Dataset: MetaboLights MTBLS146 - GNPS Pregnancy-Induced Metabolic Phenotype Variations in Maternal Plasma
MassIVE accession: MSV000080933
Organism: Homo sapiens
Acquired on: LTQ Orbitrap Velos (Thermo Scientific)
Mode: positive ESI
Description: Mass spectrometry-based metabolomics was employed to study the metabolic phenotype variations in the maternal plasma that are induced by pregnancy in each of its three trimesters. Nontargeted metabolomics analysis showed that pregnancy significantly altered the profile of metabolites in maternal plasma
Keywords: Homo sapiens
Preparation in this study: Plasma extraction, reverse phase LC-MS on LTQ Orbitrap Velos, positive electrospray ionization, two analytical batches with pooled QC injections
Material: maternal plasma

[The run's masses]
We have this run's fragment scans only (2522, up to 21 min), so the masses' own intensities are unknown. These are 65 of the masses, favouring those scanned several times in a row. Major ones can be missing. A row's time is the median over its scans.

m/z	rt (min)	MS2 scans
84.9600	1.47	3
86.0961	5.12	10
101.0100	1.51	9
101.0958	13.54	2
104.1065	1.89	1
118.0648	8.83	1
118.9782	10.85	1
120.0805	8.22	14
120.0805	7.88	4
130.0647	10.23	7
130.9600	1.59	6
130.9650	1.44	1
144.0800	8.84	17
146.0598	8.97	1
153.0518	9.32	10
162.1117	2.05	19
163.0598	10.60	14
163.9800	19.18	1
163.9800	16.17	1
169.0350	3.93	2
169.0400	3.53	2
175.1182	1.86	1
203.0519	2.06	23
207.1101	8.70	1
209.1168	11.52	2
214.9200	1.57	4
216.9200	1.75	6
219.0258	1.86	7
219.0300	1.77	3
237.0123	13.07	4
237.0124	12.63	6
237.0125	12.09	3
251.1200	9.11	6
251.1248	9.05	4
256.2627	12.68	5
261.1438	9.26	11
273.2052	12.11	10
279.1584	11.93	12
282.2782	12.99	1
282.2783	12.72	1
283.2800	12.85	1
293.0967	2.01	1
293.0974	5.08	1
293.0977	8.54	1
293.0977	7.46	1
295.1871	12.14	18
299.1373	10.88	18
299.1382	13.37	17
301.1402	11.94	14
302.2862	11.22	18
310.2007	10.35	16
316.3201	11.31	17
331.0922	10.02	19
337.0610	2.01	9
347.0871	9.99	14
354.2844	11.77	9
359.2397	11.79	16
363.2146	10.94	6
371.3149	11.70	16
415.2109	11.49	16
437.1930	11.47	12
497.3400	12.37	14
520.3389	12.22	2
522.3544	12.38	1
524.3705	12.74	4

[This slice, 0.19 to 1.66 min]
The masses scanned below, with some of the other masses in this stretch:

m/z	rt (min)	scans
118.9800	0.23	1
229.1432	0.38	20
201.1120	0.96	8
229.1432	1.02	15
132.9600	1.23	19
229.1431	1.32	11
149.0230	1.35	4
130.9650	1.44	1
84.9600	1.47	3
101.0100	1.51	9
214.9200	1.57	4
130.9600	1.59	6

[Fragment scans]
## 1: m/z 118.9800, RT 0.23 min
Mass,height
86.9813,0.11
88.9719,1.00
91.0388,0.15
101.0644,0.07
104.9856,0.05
Reads as inorganic or metal-containing ion.

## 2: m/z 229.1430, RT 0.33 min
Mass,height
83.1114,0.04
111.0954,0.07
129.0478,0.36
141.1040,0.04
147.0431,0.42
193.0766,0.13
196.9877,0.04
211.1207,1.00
Tentative composition C12H21O4+. This scan alone may not settle the call. Some main peaks are unassigned, so the spectrum may be mixed.

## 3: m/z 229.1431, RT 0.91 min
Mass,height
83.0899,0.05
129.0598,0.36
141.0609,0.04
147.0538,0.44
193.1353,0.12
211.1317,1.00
C12H21O4+; most likely C12H20O4 as [M+H]+. No structure assigned. This scan alone may not settle the call.
Peak assignments:
211.1317 C12H19O3+ (loss of H2O)

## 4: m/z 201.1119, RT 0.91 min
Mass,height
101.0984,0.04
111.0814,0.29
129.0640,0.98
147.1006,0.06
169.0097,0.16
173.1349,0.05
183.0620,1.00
Tentative composition C10H17O4+. This scan alone may not settle the call. Some main peaks are unassigned, so the spectrum may be mixed.

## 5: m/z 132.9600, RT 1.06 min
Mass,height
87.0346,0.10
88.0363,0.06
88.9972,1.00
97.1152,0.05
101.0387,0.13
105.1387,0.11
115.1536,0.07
Reads as inorganic or metal-containing ion. This scan alone may not settle the call.

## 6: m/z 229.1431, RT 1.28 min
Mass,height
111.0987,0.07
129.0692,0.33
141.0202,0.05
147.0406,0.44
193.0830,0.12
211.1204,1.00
Tentative composition C12H21O4+. This scan alone may not settle the call. Some main peaks are unassigned, so the spectrum may be mixed.

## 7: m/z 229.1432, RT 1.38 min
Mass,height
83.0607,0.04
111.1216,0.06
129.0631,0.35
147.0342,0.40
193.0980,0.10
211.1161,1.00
Tentative composition C12H21O4+. This scan alone may not settle the call. Some main peaks are unassigned, so the spectrum may be mixed.

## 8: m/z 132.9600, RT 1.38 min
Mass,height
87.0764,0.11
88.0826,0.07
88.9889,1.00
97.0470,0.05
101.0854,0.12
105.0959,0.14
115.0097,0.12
Reads as inorganic or metal-containing ion. This scan alone may not settle the call.

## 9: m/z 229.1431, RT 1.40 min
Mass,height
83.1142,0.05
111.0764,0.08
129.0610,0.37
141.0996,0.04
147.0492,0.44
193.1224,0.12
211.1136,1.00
Tentative composition C12H21O4+. This scan alone may not settle the call. Some main peaks are unassigned, so the spectrum may be mixed.

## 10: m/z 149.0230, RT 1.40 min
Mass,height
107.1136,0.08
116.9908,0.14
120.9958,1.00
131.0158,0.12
Tentative composition C8H5O3+. This scan alone may not settle the call. Some main peaks are unassigned, so the spectrum may be mixed.

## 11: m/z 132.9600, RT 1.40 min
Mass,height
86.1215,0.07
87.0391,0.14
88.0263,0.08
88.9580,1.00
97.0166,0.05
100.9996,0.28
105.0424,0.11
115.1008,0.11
Reads as inorganic or metal-containing ion. This scan alone may not settle the call.

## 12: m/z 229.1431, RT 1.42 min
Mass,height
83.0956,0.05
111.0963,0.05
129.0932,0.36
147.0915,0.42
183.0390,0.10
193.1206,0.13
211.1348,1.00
Tentative composition C12H21O4+.
Peak assignments:
193.1206 C12H17O2+ (loss of 2 H2O)
211.1348 C12H19O3+ (loss of H2O)

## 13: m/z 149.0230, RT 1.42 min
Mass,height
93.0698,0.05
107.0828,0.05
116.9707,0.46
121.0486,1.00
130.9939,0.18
Tentative composition C8H5O3+. This scan alone may not settle the call. Some main peaks are unassigned, so the spectrum may be mixed.

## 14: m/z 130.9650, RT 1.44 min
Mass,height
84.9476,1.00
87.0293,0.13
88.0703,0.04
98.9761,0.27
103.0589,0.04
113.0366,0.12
Reads as inorganic or metal-containing ion. This scan alone may not settle the call.

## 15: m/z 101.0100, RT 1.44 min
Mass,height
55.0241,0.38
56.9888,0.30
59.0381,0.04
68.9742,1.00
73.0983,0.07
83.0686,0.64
Reads as inorganic or metal-containing ion. This scan alone may not settle the call.

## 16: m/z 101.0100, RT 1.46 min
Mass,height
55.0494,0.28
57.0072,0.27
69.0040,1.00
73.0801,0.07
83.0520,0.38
Reads as inorganic or metal-containing ion. This scan alone may not settle the call.

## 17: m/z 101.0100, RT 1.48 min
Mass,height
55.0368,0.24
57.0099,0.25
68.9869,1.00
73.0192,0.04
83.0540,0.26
Reads as inorganic or metal-containing ion. This scan alone may not settle the call.

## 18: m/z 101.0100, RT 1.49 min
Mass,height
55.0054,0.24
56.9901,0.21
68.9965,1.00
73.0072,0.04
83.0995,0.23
Reads as inorganic or metal-containing ion. This scan alone may not settle the call.

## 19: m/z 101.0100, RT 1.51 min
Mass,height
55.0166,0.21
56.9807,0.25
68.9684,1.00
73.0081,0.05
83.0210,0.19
Reads as inorganic or metal-containing ion. This scan alone may not settle the call.

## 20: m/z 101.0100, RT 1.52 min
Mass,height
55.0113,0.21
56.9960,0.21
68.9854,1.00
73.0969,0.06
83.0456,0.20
Reads as inorganic or metal-containing ion. This scan alone may not settle the call.

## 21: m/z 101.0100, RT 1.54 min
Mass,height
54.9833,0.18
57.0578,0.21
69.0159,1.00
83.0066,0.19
Reads as inorganic or metal-containing ion. This scan alone may not settle the call.

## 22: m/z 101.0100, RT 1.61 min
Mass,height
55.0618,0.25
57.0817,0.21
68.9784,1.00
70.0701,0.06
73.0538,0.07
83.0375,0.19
Reads as inorganic or metal-containing ion. This scan alone may not settle the call.

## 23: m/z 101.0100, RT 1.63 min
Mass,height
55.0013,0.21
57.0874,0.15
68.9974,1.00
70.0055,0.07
Reads as inorganic or metal-containing ion. This scan alone may not settle the call.

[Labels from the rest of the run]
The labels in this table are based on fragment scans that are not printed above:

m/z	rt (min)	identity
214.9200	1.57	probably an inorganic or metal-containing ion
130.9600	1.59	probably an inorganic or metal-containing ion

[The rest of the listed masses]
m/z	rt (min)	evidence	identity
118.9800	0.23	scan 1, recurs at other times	probably an inorganic or metal-containing ion (perhaps background, or a peak's tail)
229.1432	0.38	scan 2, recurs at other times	tentatively C12H21O4+ (the spectrum may be mixed) (perhaps background, or a peak's tail)
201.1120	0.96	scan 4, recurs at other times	tentatively C10H17O4+ (the spectrum may be mixed) (perhaps background, or a peak's tail)
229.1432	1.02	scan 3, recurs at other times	probably C12H20O4 [M+H]+ (perhaps background, or a peak's tail)
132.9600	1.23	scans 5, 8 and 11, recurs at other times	probably an inorganic or metal-containing ion (perhaps background, or a peak's tail)
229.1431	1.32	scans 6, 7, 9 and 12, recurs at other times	tentatively C12H21O4+ (the spectrum may be mixed) (perhaps background, or a peak's tail)
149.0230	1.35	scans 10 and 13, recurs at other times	tentatively C8H5O3+ (the spectrum may be mixed) (perhaps background, or a peak's tail)
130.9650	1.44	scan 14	probably an inorganic or metal-containing ion
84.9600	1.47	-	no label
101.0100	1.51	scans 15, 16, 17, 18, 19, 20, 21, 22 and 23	probably an inorganic or metal-containing ion